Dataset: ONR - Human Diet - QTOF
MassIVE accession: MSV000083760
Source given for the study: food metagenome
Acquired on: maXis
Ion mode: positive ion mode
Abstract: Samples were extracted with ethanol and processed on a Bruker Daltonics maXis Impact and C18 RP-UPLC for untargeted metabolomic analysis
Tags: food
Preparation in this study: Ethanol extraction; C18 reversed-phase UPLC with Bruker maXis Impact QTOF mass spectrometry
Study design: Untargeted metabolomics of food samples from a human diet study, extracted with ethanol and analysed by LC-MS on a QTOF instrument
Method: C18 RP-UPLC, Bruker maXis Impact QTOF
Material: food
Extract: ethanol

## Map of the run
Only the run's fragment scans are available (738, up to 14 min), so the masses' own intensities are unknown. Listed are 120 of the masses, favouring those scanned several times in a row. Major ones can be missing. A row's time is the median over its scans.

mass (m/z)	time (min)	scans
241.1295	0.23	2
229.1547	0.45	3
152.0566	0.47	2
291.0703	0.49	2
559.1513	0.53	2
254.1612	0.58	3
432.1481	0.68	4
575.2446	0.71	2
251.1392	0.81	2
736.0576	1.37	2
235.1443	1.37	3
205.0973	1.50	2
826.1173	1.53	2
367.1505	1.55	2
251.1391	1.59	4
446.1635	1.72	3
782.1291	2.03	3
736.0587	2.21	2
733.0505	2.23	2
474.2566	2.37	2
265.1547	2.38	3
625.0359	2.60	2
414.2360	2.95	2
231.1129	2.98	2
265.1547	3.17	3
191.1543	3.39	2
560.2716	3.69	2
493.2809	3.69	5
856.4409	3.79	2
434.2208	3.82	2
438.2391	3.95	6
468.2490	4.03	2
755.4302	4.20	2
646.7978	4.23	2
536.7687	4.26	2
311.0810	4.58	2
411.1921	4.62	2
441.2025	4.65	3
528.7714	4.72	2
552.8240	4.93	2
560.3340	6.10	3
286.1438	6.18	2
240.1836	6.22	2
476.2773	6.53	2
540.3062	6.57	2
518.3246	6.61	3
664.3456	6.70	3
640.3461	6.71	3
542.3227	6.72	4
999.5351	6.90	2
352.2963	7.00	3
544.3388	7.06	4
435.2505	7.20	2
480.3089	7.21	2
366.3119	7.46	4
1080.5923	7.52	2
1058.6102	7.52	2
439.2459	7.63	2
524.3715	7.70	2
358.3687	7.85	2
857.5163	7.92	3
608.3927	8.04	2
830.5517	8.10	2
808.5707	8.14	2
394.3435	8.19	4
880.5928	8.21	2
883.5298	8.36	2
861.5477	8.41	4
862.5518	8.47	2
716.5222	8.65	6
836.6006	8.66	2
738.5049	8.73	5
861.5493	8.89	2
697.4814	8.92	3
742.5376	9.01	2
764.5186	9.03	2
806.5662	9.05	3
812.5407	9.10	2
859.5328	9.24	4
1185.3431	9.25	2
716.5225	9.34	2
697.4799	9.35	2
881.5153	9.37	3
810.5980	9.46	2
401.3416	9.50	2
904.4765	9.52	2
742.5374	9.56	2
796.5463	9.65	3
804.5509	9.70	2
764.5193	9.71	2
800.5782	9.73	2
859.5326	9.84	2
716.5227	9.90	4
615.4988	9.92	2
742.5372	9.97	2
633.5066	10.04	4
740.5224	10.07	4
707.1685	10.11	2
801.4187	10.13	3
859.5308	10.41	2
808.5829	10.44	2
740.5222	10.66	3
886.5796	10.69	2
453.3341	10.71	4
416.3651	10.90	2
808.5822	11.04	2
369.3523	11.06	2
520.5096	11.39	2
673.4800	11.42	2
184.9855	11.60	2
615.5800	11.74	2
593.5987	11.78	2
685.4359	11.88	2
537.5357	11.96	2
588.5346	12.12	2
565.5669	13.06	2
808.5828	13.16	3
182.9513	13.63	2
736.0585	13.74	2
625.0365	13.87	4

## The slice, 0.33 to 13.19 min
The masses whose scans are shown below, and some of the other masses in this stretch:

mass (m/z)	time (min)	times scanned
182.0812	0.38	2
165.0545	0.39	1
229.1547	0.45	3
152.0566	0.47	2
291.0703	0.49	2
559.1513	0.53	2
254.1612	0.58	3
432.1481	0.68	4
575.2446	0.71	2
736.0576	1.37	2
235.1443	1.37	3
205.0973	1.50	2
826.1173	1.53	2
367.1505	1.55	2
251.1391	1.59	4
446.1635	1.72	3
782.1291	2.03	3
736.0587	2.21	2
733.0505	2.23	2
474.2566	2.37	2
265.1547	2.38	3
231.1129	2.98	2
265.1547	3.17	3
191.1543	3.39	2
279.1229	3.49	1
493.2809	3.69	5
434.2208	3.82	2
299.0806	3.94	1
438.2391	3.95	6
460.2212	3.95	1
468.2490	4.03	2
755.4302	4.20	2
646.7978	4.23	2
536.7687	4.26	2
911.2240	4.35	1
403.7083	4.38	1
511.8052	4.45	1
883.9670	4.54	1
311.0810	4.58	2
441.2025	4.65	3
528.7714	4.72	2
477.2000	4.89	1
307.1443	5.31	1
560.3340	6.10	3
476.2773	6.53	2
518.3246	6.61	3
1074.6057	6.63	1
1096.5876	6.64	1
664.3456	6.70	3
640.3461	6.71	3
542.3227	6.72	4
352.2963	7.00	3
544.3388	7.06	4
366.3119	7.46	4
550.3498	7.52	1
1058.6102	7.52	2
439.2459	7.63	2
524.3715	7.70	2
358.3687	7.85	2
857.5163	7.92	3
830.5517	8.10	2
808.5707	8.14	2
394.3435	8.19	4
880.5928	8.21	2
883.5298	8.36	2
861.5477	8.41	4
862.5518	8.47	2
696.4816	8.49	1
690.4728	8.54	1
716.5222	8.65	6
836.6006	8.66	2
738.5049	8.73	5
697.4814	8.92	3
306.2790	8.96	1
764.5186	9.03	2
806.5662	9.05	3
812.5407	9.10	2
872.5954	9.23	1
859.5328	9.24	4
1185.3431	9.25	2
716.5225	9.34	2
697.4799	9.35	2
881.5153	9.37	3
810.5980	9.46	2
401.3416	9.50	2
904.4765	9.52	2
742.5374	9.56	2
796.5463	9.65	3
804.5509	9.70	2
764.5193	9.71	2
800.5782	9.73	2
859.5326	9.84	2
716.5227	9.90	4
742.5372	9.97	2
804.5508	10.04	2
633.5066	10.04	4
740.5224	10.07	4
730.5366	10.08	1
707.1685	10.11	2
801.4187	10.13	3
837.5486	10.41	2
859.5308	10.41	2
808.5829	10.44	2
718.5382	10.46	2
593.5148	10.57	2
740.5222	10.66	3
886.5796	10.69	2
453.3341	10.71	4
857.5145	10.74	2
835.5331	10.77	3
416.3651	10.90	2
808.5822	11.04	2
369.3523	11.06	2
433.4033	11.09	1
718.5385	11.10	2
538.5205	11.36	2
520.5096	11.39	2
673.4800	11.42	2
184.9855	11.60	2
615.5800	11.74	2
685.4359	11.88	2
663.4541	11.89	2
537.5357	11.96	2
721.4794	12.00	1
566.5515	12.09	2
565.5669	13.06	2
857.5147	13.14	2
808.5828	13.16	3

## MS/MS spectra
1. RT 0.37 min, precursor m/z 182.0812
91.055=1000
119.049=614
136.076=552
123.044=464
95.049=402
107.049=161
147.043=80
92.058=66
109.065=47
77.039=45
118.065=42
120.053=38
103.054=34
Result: Level 2: Tyrosine | C9H11NO3 | [M+H]+ | NC(Cc1ccc(O)cc1)C(=O)O.
Peak formulas, by exact mass: m/z 77.039 C6H5+ phenyl; m/z 91.055 C7H7+ benzyl/tropylium; m/z 95.049 C6H7O+ (*c1ccc(O)cc1); m/z 103.054 C8H7+ loss of CH5NO3; m/z 107.049 C7H7O+ hydroxybenzyl; m/z 109.065 C7H9O+ (*Cc1ccc(O)cc1); m/z 118.065 C8H8N+ loss of CH2O2 + H2O; m/z 119.049 C8H7O+ loss of CH5NO2; m/z 123.044 C7H7O2+ loss of C2H5NO; m/z 136.076 C8H10NO+ tyrosine immonium; m/z 147.043 C9H7O2+ loss of H2O + NH3

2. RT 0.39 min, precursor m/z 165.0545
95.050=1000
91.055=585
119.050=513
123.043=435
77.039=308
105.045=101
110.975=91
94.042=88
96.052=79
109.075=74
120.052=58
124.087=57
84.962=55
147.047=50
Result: Comes out with scan 1, and together they fit one molecule, C9H11NO3, as [M+H]+ there and [M+H-NH3]+ here. That would make the ion C9H9O3+.
Peak formulas, by exact mass: m/z 77.039 C6H5+ loss of C3H4O3; m/z 91.055 C7H7+ loss of C2H2O3; m/z 95.050 C6H7O+ loss of C3H2O2; m/z 119.050 C8H7O+ loss of CH2O2; m/z 123.043 C7H7O2+ loss of C2H2O

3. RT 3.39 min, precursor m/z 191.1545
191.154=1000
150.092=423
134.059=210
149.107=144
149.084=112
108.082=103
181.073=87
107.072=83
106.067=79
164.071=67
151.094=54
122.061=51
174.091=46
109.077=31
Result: Best ion formula, uncertain: C12H19N2+. The call may need more than this one scan.

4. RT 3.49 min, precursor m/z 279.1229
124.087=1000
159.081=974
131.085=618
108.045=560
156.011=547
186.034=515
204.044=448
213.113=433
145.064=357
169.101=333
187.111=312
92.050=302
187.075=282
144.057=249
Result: Likely formula C15H18O5 ([M+H]+, ion C15H19O5+). (p = 0.90).
Peak formulas, by exact mass: m/z 131.085 C10H11+; m/z 144.057 C10H8O+•; m/z 145.064 C10H9O+; m/z 159.081 C11H11O+; m/z 169.101 C13H13+; m/z 187.075 C12H11O2+ loss of C3H8O3; m/z 187.111 C13H15O+ loss of C2H4O4; m/z 213.113 C11H17O4+ loss of C4H2O

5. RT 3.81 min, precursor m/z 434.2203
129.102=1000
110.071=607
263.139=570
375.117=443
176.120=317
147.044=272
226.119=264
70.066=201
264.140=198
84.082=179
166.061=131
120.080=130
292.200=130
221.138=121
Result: Small ions: 129.102 C6H13N2O+, 120.080 C8H10N+, 110.071 C5H8N3+, 70.066 C4H8N+. Possible markers: 110.071 (histidine immonium), 70.066 (proline immonium). Formula: undetermined. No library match.

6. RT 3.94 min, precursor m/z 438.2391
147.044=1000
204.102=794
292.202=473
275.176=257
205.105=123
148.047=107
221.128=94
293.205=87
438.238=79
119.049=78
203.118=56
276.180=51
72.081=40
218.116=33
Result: Level 2: Dicoumaroyl Spermidine | C25H31N3O4 | [M+H]+ | O=C(C=Cc1ccc(O)cc1)NCCCCNCCCNC(=O)C=Cc1ccc(O)cc1. Belongs to Benzene and substituted derivatives.
Peak formulas, by exact mass: m/z 72.081 C4H10N+; m/z 119.049 C8H7O+ (*C=Cc1ccc(O)cc1); m/z 147.044 C9H7O2+ coumaroyl acylium; m/z 203.118 C12H15N2O+; m/z 204.102 C12H14NO2+ (*CCCNC(=O)C=Cc1ccc(O)cc1); m/z 221.128 C12H17N2O2+ (*NCCCNC(=O)C=Cc1ccc(O)cc1); m/z 275.176 C16H23N2O2+; m/z 292.202 C16H26N3O2+; m/z 438.238 precursor

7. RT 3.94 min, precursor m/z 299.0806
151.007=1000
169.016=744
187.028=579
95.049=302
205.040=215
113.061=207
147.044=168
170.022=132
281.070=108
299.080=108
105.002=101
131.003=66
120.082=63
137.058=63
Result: Probably not a sample metabolite as such: calcium adduct ion, CaC12H19O6+. (p = 0.54)

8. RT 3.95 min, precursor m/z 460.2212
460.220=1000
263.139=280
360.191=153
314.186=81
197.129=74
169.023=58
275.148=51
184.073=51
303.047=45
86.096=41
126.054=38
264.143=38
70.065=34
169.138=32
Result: Elutes with scan 6, and the two masses fit one molecule, C25H31N3O4, as [M+H]+ there and [M+Na]+ here. Without that clue: Best ion formula, uncertain: C22H35KN3O5+. This ion alone may not settle the call. (p = 0.72).
Peak formulas, by exact mass: m/z 70.065 C4H8N+; m/z 86.096 C5H12N+; m/z 126.054 C6H8NO2+; m/z 197.129 C10H17N2O2+; m/z 263.139 C14H19N2O3+; m/z 314.186 C18H24N3O2+; m/z 460.220 precursor

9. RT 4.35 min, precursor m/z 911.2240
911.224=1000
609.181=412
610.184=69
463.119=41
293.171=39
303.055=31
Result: Best ion formula, uncertain: C41H44NaO22+. (p = 0.55).
Structure candidates for C41H44O22 [M+Na]+, most likely first: CC1OC(OCC2OC(Oc3c(-c4ccc(O)c(O)c4)oc4cc(O)cc(O)c4c3=O)C(OC3OCC(O)(COC(=O)C=Cc4ccc(O)cc4)C3O)C(O)C2O)C(O)C(O)C1O, p=0.06; camelliquercetiside C, CC1OC(OCC2OC(Oc3c(-c4ccc(O)c(O)c4)oc4cc(O)cc(O)c4c3=O)C(OC(=O)C=Cc3ccc(O)cc3)C(OC3OCC(O)C(O)C3O)C2O)C(O)C(O)C1O, p=0.05; none of these, p=0.89
Peak formulas, by exact mass: m/z 303.055 C8H15O12+; m/z 463.119 C29H19O6+; m/z 911.224 precursor

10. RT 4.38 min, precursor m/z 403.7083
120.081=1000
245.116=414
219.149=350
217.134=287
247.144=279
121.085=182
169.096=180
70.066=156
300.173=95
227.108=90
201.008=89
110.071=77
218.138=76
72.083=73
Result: Small ions: 120.081 C8H10N+, 110.071 C5H8N3+, 70.066 C4H8N+. Possible markers: 120.081 (phenylalanine immonium), 70.066 (proline immonium). Formula: undetermined. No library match.

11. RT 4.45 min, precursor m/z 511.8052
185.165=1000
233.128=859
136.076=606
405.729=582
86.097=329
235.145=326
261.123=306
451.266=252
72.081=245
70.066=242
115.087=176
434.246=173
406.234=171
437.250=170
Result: Small ions: 86.097 C5H12N+, 72.081 C4H10N+. Possible markers: 86.097 (leucine or isoleucine immonium). Formula: undetermined. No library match.

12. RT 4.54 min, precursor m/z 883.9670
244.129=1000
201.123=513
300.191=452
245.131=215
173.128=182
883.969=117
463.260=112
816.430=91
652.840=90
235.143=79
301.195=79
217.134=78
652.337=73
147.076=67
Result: Small ions: 173.128 C8H17N2O2+, 147.076 C5H11N2O3+. Formula: undetermined. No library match.

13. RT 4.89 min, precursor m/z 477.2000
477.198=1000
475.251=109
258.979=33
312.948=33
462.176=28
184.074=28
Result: Ion formula C25H30N2NaO6+; adduct and structure open. This ion alone may not settle the call.

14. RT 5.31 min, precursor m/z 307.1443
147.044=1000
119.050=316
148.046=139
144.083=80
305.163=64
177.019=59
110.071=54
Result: Tentatively O=C(C=Cc1ccc(O)cc1)NCCc1c[nH]c2ccccc12 (C19H18N2O2, [M+H]+). (p = 0.56).
Structure candidates for C19H18N2O2 [M+H]+, most likely first: O=C(C=Cc1ccc(O)cc1)NCCc1c[nH]c2ccccc12, p=0.56; O=C(C=Cc1ccc(O)cc1)NCCc1cc2ccccc2[nH]1, p=0.03; none of these, p=0.41
Peak formulas, by exact mass: m/z 119.050 C8H7O+; m/z 147.044 C9H7O2+

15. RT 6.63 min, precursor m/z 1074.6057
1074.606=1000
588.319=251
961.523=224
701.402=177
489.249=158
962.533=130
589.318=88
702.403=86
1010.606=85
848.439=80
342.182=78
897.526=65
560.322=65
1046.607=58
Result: Likely formula C56H83N9O10S ([M+H]+, ion C56H84N9O10S+). (p = 0.97). Likely class: Carboxylic acids and derivatives.
Structure candidates for C56H83N9O10S [M+H]+, most likely first: CCC(C)C1N=C(O)C(CC(C)C)N=C(O)C(CC[S+](C)[O-])N=C(O)C(C(C)CC)N=C(O)C(C(C)C)N=C(O)C(Cc2ccccc2)N=C(O)C(Cc2ccccc2)N=C(O)C2CCCN2C(=O)C2CCCN2C1=O, p=0.49; Cyclolinopeptide C, CCC(C)C1NC(=O)C(CC[S+](C)[O-])NC(=O)C(C(C)CC)NC(=O)C(C(C)C)NC(=O)C(Cc2ccccc2)NC(=O)C(Cc2ccccc2)NC(=O)C2CCCN2C(=O)C2CCCN2C(=O)C(C(C)CC)NC1=O, p=0.18; none of these, p=0.33
Peak formulas, by exact mass: m/z 1010.606 C55H80N9O9+ loss of CH4OS; m/z 1046.607 C55H84N9O9S+ loss of CO; m/z 1074.606 precursor

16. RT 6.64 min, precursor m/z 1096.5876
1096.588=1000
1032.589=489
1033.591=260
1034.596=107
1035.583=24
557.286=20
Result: Comes out with scan 15, and together they fit one molecule, C56H83N9O10S, as [M+H]+ there and [M+Na]+ here. [M+Na]+ of C56H83N9O10S; a weak lead is CCC(C)C1N=C(O)C(CC(C)C)N=C(O)C(CC[S+](C)[O-])N=C(O)C(C(C)CC)N=C(O)C(C(C)C)N=C(O)C(Cc2ccccc2)N=C(O)C(Cc2ccccc2)N=C(O)C2CCCN2C(=O)C2CCCN2C1=O or something close to it. (p = 0.51). Likely class: Carboxylic acids and derivatives.
Structure candidates for C56H83N9O10S [M+Na]+, most likely first: CCC(C)C1N=C(O)C(CC(C)C)N=C(O)C(CC[S+](C)[O-])N=C(O)C(C(C)CC)N=C(O)C(C(C)C)N=C(O)C(Cc2ccccc2)N=C(O)C(Cc2ccccc2)N=C(O)C2CCCN2C(=O)C2CCCN2C1=O, p=0.26; Cyclolinopeptide C, CCC(C)C1NC(=O)C(CC[S+](C)[O-])NC(=O)C(C(C)CC)NC(=O)C(C(C)C)NC(=O)C(Cc2ccccc2)NC(=O)C(Cc2ccccc2)NC(=O)C2CCCN2C(=O)C2CCCN2C(=O)C(C(C)CC)NC1=O, p=0.14; none of these, p=0.60

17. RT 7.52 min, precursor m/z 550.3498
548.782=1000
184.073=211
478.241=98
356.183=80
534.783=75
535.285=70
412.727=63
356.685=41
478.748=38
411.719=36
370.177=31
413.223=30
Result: Best ion formula, uncertain: C27H53NO8P+.

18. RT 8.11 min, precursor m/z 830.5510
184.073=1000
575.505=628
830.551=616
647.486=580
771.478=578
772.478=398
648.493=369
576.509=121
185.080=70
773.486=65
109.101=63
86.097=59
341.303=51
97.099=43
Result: Best ion formula, uncertain: C42H82NNaO11P+. (p = 0.81).
Peak formulas, by exact mass: m/z 86.097 C5H12N+; m/z 109.101 C8H13+; m/z 185.080 C9H13O4+; m/z 575.505 C37H67O4+; m/z 648.493 C33H72NNaO7P+; m/z 771.478 C39H73NaO11P+ loss of C3H9N; m/z 830.551 precursor

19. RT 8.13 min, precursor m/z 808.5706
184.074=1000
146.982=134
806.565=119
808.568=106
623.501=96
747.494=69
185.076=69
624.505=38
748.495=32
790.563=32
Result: Best ion formula, uncertain: C42H83NO11P+. The call may need more than this one scan. (p = 0.52).
Structure candidates for C42H82NO11P [M+H]+, most likely first: CCCCCCCCCCCCCCCC(=O)OCC(COP(=O)([O-])OCC[N+](C)(C)C)OC(=O)CCCCCCCC1OOC(CCCCCCCC)O1, p=0.15; none of these, p=0.85
Peak formulas, by exact mass: m/z 184.074 C5H15NO4P+; m/z 623.501 C34H72O7P+

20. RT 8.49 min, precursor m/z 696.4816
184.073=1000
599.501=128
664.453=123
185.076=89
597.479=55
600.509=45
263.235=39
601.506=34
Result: Best ion formula, uncertain: C35H71NO10P+. This ion alone may not settle the call. (p = 0.67).
Peak formulas, by exact mass: m/z 184.073 C5H15NO4P+; m/z 664.453 C34H67NO9P+ loss of CH4O

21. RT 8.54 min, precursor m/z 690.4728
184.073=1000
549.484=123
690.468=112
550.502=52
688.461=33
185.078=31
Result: Probably PS O-30:2, C36H68NO9P, as [M+H]+. A better scan would help confirm this. (p = 0.78).
Peak formulas, by exact mass: m/z 184.073 C5H15NO4P+; m/z 690.468 precursor

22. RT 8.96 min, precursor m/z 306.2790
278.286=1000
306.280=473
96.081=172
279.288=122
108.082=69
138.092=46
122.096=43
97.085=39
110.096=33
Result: Likely formula C20H35NO ([M+H]+, ion C20H36NO+).

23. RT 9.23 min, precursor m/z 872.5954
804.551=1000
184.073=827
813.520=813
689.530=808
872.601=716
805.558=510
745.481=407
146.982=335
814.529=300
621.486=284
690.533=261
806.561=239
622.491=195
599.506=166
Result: Losses from the precursor: C3H9N to 813.520. Formula: undetermined. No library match.

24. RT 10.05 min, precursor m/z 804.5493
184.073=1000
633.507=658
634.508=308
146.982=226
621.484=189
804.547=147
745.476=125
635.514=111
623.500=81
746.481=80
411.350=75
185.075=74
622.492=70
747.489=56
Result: Ion formula C44H80NNaO8P+; adduct and structure open. (p = 0.96). Likely class: Glycerophospholipids.
Peak formulas, by exact mass: m/z 146.982 C2H5NaO4P+; m/z 622.492 C35H70NNaO4P+; m/z 745.476 C41H71NaO8P+ loss of C3H9N; m/z 804.547 precursor

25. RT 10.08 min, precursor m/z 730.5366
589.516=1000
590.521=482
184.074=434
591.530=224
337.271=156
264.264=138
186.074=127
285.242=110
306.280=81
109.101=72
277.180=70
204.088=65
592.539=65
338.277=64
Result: Ion formula C40H77NO8P+; adduct and structure open. A better scan would help confirm this.

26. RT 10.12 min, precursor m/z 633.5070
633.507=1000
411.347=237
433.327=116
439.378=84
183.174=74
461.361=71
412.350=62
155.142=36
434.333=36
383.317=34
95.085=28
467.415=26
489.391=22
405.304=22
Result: Likely formula C37H70O6 ([M+Na]+, ion C37H70NaO6+). (p = 0.99). Likely class: Glycerolipids.
Peak formulas, by exact mass: m/z 95.085 C7H11+; m/z 155.142 C10H19O+; m/z 183.174 C12H23O+; m/z 411.347 C25H47O4+; m/z 439.378 C27H51O4+; m/z 461.361 C27H50NaO4+; m/z 489.391 C29H54NaO4+; m/z 633.507 precursor

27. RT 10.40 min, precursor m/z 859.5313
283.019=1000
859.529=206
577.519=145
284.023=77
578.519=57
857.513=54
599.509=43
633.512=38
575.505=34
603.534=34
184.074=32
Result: Likely formula C43H81O13P ([M+Na]+, ion C43H81NaO13P+). (p = 0.96). Likely class: Glycerophospholipids.
Peak formulas, by exact mass: m/z 283.019 C6H13NaO9P+; m/z 577.519 C37H69O4+; m/z 859.529 precursor

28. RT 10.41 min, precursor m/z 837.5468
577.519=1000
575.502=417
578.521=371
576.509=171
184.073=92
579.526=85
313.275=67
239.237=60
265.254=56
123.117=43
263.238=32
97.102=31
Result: Appears at about the same time as scan 27, and together they fit one molecule, C43H81O13P, as [M+Na]+ there and [M+H]+ here. That would make the ion C43H82O13P+.
Peak formulas, by exact mass: m/z 123.117 C9H15+; m/z 239.237 C16H31O+; m/z 265.254 C18H33O+; m/z 575.502 C37H67O4+; m/z 577.519 C37H69O4+

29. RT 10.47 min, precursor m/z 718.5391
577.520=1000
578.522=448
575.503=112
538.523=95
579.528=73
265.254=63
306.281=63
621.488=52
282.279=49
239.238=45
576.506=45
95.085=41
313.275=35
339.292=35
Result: phosphatidylethanolamine; PE 34:1; C39H76NO8P; [M+H]+. Sum composition; the individual chains are not resolved.
Peak formulas, by exact mass: m/z 95.085 C7H11+; m/z 239.238 C16H31O+; m/z 282.279 C18H36NO+; m/z 575.503 C37H67O4+; m/z 577.520 C37H69O4+

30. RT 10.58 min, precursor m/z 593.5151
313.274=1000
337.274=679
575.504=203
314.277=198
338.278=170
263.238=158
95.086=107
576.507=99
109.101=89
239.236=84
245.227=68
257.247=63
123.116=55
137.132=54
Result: Likely formula C37H68O5 ([M+H]+, ion C37H69O5+). (p = 1.00). Likely class: Glycerolipids.
Peak formulas, by exact mass: m/z 95.086 C7H11+; m/z 109.101 C8H13+; m/z 123.116 C9H15+; m/z 137.132 C10H17+; m/z 239.236 C16H31O+; m/z 245.227 C18H29+; m/z 257.247 C16H33O2+; m/z 263.238 C18H31O+; m/z 313.274 C19H37O3+; m/z 337.274 C21H37O3+; m/z 575.504 C37H67O4+ loss of H2O

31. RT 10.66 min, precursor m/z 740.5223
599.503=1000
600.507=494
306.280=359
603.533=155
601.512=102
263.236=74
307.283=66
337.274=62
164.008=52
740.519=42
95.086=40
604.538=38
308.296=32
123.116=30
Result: phosphatidylethanolamine; PE 36:4; C41H74NO8P; [M+H]+.
Peak formulas, by exact mass: m/z 95.086 C7H11+; m/z 263.236 C18H31O+; m/z 306.280 C20H36NO+; m/z 337.274 C21H37O3+; m/z 599.503 C39H67O4+; m/z 603.533 C39H71O4+; m/z 740.519 precursor

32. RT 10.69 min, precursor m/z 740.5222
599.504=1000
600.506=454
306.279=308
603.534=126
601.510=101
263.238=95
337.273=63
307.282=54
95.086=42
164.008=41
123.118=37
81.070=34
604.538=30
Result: PE 36:4, C41H74NO8P, [M+H]+; phosphatidylethanolamine by its class-specific fragments.
Peak formulas, by exact mass: m/z 95.086 C7H11+; m/z 263.238 C18H31O+; m/z 306.279 C20H36NO+; m/z 337.273 C21H37O3+; m/z 599.504 C39H67O4+; m/z 603.534 C39H71O4+

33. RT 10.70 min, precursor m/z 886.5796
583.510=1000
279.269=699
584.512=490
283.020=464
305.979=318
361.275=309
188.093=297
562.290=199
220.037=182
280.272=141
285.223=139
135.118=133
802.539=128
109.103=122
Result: [M+H]+ of C47H84NO12P; a weak lead is CCCCCC=CCC=CCC=CCC=CCCCC(=O)OC(COC=CCCCCCCCCCCCCCC)COP(=O)(O)OCCNCC1(O)OCC(O)C(O)C1O or something close to it. (p = 0.64). Likely class: Glycerophospholipids.
Peak formulas, by exact mass: m/z 220.037 C7H11NO5P+; m/z 279.269 C19H35O+; m/z 361.275 C23H37O3+; m/z 562.290 C27H47O10P+•; m/z 583.510 C39H67O3+; m/z 802.539 C46H77NO8P+

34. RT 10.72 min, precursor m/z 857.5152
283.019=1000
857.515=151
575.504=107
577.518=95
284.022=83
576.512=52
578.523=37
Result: Likely formula C43H79O13P ([M+Na]+, ion C43H79NaO13P+). (p = 0.97). Likely class: Glycerophospholipids.
Peak formulas, by exact mass: m/z 283.019 C6H13NaO9P+; m/z 575.504 C37H67O4+; m/z 857.515 precursor

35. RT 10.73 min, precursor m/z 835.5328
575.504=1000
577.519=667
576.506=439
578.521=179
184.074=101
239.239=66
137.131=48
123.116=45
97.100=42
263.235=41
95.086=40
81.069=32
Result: A weak lead: PI 34:2, C43H79O13P, [M+H]+. (p = 0.62).
Peak formulas, by exact mass: m/z 95.086 C7H11+; m/z 575.504 C37H67O4+; m/z 577.519 C37H69O4+

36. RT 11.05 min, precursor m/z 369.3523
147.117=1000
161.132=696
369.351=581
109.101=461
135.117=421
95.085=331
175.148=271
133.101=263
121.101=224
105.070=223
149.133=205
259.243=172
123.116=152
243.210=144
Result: Ion formula C27H45+; adduct and structure open. (p = 1.00). Likely class: Steroids and steroid derivatives.
Peak formulas, by exact mass: m/z 95.085 C7H11+; m/z 105.070 C8H9+; m/z 109.101 C8H13+; m/z 121.101 C9H13+; m/z 123.116 C9H15+; m/z 133.101 C10H13+; m/z 135.117 C10H15+; m/z 147.117 C11H15+; m/z 149.133 C11H17+; m/z 161.132 C12H17+; m/z 175.148 C13H19+; m/z 243.210 C18H27+; m/z 259.243 C19H31+; m/z 369.351 precursor

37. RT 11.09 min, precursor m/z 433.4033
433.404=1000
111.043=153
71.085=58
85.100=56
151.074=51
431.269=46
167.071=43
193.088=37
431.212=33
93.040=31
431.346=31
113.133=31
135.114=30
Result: Best ion formula, uncertain: C29H53O2+. A better scan would help confirm this.

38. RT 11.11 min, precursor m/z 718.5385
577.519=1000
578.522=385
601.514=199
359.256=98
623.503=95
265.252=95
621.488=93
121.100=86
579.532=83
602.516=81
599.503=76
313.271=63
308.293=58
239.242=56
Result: Fragments are those of a phosphatidylethanolamine. Mass fits PE 34:1, C39H76NO8P, as [M+H]+.
Peak formulas, by exact mass: m/z 265.252 C18H33O+; m/z 577.519 C37H69O4+

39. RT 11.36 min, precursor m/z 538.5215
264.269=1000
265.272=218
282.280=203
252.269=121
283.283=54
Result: Fragments are those of a ceramide. Mass fits Cer 18:1;O2/16:0, C34H67NO3, as [M+H]+. Double-bond positions are not determined.
Peak formulas, by exact mass: m/z 252.269 C17H34N+; m/z 264.269 C18H34N+; m/z 282.280 C18H36NO+

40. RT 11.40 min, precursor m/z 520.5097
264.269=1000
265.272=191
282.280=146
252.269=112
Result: Elutes with scan 39, and together they fit one molecule, C34H67NO3, as [M+H]+ there and [M+H-H2O]+ here. ceramide; Cer 18:1;O2/16:0; C34H67NO3; [M+H-H2O]+. Double-bond positions are not determined.
Peak formulas, by exact mass: m/z 252.269 C17H34N+; m/z 264.269 C18H34N+; m/z 282.280 C18H36NO+

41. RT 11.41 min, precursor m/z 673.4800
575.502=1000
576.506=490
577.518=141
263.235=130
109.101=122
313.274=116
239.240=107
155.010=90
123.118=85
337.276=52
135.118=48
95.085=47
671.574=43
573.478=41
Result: Likely formula C37H69O8P ([M+H]+, ion C37H70O8P+). (p = 0.98). Likely class: Glycerophospholipids.
Peak formulas, by exact mass: m/z 95.085 C7H11+; m/z 109.101 C8H13+; m/z 123.118 C9H15+; m/z 155.010 C3H8O5P+; m/z 313.274 C19H37O3+; m/z 575.502 C37H67O4+ loss of H3PO4; m/z 577.518 C37H69O4+ loss of HO4P

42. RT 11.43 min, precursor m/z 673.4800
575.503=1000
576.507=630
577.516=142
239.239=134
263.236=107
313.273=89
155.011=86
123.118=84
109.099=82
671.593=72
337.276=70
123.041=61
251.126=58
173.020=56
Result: Ion formula C37H70O8P+; adduct and structure open. This ion alone may not settle the call.

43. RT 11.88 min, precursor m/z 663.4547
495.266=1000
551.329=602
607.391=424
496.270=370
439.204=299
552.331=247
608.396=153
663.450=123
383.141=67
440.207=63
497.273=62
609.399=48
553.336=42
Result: Neutral formula C42H63O4P ([M+H]+); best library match Tris(2,4-di-tert-butylphenyl)phosphate, SMILES CC(C)(C)c1ccc(OP(=O)(Oc2ccc(C(C)(C)C)cc2C(C)(C)C)Oc2ccc(C(C)(C)C)cc2C(C)(C)C)c(C(C)(C)C)c1. Belongs to Organic acids and derivatives > Organic phosphoric acids and derivatives.
Peak formulas, by exact mass: m/z 383.141 C22H24O4P+; m/z 439.204 C26H32O4P+; m/z 495.266 C30H40O4P+; m/z 551.329 C34H48O4P+; m/z 607.391 C38H56O4P+ loss of C4H8; m/z 663.450 precursor

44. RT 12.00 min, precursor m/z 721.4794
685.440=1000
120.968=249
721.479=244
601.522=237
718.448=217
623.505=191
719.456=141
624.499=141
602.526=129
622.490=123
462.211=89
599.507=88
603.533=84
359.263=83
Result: Best ion formula, uncertain: C39H71NaO8P+.

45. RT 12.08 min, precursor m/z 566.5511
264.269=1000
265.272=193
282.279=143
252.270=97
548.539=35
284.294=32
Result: Fragments are those of a ceramide. Mass fits Cer 18:1;O2/18:0, C36H71NO3, as [M+H]+. Double-bond positions are not determined.
Peak formulas, by exact mass: m/z 264.269 C18H34N+; m/z 282.279 C18H36NO+

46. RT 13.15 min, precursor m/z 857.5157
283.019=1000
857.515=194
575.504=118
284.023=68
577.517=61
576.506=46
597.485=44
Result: Likely formula C43H79O13P ([M+Na]+, ion C43H79NaO13P+). (p = 0.99). Likely class: Glycerophospholipids.
Peak formulas, by exact mass: m/z 283.019 C6H13NaO9P+; m/z 575.504 C37H67O4+; m/z 577.517 C35H70NaO4+; m/z 857.515 precursor

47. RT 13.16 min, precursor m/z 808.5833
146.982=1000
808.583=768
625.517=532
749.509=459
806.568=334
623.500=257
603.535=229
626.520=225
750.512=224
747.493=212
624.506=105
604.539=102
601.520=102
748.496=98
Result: Best ion formula, uncertain: C44H84NNaO8P+. (p = 0.52). Likely class: Glycerophospholipids.
Peak formulas, by exact mass: m/z 146.982 C2H5NaO4P+; m/z 601.520 C39H69O4+; m/z 749.509 C41H75NaO8P+ loss of C3H9N; m/z 808.583 precursor

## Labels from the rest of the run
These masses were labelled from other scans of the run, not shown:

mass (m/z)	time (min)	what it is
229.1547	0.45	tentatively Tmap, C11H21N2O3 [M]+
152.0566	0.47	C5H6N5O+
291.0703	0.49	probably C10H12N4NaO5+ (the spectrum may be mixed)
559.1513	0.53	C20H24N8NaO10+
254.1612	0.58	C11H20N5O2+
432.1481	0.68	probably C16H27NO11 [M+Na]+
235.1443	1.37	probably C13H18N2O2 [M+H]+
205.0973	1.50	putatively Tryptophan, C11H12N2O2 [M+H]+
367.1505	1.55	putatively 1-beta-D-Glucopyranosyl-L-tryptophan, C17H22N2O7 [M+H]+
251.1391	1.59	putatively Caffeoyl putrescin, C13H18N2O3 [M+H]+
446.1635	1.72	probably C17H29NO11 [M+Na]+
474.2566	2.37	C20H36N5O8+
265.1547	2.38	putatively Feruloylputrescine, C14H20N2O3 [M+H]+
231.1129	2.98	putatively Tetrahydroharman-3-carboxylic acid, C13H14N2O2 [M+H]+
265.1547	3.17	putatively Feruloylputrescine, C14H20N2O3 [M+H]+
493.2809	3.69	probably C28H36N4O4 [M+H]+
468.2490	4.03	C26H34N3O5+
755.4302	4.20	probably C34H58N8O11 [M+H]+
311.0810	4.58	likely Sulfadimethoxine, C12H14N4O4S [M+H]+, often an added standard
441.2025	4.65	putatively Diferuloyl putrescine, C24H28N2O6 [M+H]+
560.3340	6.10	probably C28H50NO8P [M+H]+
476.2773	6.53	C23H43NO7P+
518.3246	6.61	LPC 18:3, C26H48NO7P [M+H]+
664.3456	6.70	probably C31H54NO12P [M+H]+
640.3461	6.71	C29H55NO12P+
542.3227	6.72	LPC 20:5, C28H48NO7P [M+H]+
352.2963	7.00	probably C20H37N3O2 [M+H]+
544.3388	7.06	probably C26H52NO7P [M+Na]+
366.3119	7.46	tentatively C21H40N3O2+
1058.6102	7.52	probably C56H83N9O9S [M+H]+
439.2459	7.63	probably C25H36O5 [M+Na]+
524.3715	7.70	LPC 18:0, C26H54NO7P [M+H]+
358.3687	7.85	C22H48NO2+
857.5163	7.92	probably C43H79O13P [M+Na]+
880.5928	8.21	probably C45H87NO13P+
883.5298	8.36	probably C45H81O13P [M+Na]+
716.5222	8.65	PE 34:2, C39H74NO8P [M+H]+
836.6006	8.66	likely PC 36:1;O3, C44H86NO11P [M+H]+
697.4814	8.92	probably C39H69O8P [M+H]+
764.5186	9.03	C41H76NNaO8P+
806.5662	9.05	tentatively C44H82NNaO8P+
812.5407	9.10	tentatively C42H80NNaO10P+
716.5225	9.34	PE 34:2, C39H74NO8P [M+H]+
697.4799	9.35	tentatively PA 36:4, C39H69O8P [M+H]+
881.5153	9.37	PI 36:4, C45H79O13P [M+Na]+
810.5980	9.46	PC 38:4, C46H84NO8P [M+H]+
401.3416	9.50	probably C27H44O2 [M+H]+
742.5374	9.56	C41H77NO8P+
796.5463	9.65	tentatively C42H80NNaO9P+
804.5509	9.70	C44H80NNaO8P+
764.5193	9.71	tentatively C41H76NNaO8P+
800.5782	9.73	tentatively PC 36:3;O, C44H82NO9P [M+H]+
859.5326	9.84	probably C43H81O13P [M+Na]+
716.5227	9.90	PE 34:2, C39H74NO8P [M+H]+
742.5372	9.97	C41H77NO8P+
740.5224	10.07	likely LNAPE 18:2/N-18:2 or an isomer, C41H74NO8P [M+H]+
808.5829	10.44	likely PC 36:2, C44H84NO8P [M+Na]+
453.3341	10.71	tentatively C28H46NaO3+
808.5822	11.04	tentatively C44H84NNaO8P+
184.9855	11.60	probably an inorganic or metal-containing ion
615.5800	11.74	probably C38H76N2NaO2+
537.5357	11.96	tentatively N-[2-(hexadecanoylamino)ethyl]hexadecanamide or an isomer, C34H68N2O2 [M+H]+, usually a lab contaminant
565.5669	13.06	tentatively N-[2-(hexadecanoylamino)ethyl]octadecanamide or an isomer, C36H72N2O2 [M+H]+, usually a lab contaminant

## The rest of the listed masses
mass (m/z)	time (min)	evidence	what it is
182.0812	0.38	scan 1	putatively Tyrosine, C9H11NO3 [M+H]+
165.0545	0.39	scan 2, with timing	probably [M+H-NH3]+ of the molecule that gives 182.0812 (putatively Tyrosine)
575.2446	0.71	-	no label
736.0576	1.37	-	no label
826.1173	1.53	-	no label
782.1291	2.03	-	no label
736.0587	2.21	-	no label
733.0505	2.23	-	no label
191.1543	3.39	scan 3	tentatively C12H19N2+
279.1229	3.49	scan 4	probably C15H18O5 [M+H]+
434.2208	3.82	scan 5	no label
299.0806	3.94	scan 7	probably a calcium adduct ion
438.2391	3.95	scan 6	putatively Dicoumaroyl Spermidine, C25H31N3O4 [M+H]+
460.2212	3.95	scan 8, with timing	tentatively C22H35KN3O5+, though it may just be [M+Na]+ of the molecule that gives 438.2391 (putatively Dicoumaroyl Spermidine)
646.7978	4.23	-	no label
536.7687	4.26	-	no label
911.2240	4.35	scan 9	tentatively C41H44NaO22+
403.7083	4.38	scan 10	no label
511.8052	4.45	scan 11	no label
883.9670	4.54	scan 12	no label
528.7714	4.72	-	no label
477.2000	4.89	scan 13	probably C25H30N2NaO6+
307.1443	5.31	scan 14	tentatively O=C(C=Cc1ccc(O)cc1)NCCc1c[nH]c2ccccc12, C19H18N2O2 [M+H]+
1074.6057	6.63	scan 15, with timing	probably [M+H]+ of the molecule that gives 1096.5876 (C56H83N9O10S)
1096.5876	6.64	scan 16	tentatively CCC(C)C1N=C(O)C(CC(C)C)N=C(O)C(CC[S+](C)[O-])N=C(O)C(C(C)CC)N=C(O)C(C(C)C)N=C(O)C(Cc2ccccc2)N=C(O)C(Cc2ccccc2)N=C(O)C2CCCN2C(=O)C2CCCN2C1=O or an isomer, C56H83N9O10S [M+Na]+
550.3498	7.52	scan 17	tentatively C27H53NO8P+
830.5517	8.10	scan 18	tentatively C42H82NNaO11P+
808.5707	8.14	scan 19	tentatively C42H83NO11P+
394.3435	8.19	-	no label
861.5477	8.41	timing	probably [M+H]+ of the molecule that gives 883.5298 (C45H81O13P)
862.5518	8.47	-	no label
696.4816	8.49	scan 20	tentatively C35H71NO10P+
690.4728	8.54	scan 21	likely PS O-30:2, C36H68NO9P [M+H]+
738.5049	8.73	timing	probably [M+Na]+ of the molecule that gives 716.5222 (PE 34:2)
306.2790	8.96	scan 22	probably C20H35NO [M+H]+
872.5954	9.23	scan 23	no label
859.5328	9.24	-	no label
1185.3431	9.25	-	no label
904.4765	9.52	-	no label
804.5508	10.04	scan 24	C44H80NNaO8P+
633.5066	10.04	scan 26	probably C37H70O6 [M+Na]+
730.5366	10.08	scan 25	probably C40H77NO8P+
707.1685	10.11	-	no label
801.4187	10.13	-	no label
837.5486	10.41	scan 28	probably C43H81O13P [M+H]+
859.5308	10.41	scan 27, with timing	probably [M+Na]+ of the molecule that gives 837.5486 (C43H81O13P)
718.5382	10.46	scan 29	PE 34:1, C39H76NO8P [M+H]+
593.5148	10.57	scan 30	probably C37H68O5 [M+H]+
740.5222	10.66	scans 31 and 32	PE 36:4, C41H74NO8P [M+H]+
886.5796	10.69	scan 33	tentatively CCCCCC=CCC=CCC=CCC=CCCCC(=O)OC(COC=CCCCCCCCCCCCCCC)COP(=O)(O)OCCNCC1(O)OCC(O)C(O)C1O or an isomer, C47H84NO12P [M+H]+
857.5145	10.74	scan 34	probably C43H79O13P [M+Na]+
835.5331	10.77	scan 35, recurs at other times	tentatively PI 34:2, C43H79O13P [M+H]+ (perhaps background, or a peak's tail)
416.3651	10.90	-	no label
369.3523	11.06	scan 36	C27H45+
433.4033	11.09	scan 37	tentatively C29H53O2+
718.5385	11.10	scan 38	PE 34:1, C39H76NO8P [M+H]+
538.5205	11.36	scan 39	Cer 18:1;O2/16:0, C34H67NO3 [M+H]+
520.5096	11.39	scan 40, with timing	probably [M+H-H2O]+ of the molecule that gives 538.5205 (Cer 18:1;O2/16:0)
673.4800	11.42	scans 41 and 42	probably C37H69O8P [M+H]+
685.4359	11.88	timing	probably [M+Na]+ of the molecule that gives 663.4541 (putatively Tris(2,4-di-tert-butylphenyl)phosphate), usually a lab contaminant
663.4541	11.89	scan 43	putatively Tris(2,4-di-tert-butylphenyl)phosphate, C42H63O4P [M+H]+, usually a lab contaminant
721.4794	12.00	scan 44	tentatively C39H71NaO8P+
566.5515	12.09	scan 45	Cer 18:1;O2/18:0, C36H71NO3 [M+H]+
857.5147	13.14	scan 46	probably C43H79O13P [M+Na]+
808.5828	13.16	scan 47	tentatively C44H84NNaO8P+

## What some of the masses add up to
- At 0.38 min, 2 masses probably come from one molecule, putatively Tyrosine (C9H11NO3): 182.0812 [M+H]+ and 165.0545 [M+H-NH3]+.
- At 6.64 min, 2 masses probably come from one molecule, tentatively CCC(C)C1N=C(O)C(CC(C)C)N=C(O)C(CC[S+](C)[O-])N=C(O)C(C(C)CC)N=C(O)C(C(C)C)N=C(O)C(Cc2ccccc2)N=C(O)C(Cc2ccccc2)N=C(O)C2CCCN2C(=O)C2CCCN2C1=O or an isomer (C56H83N9O10S): 1096.5876 [M+Na]+ and 1074.6057 [M+H]+.
- At 8.36 min, 2 masses probably come from one molecule, C45H81O13P: 883.5298 [M+Na]+ and 861.5477 [M+H]+.
- At 8.65 min, 2 masses probably come from one molecule, PE 34:2 (C39H74NO8P): 716.5222 [M+H]+ and 738.5049 [M+Na]+.
- At 10.41 min, 2 masses probably come from one molecule, C43H81O13P: 837.5486 [M+H]+ and 859.5308 [M+Na]+.
- At 11.36 min, 2 masses probably come from one molecule, Cer 18:1;O2/16:0 (C34H67NO3): 538.5205 [M+H]+ and 520.5096 [M+H-H2O]+.
- At 11.89 min, 2 masses probably come from one molecule, putatively Tris(2,4-di-tert-butylphenyl)phosphate (C42H63O4P), usually a lab contaminant: 663.4541 [M+H]+ and 685.4359 [M+Na]+.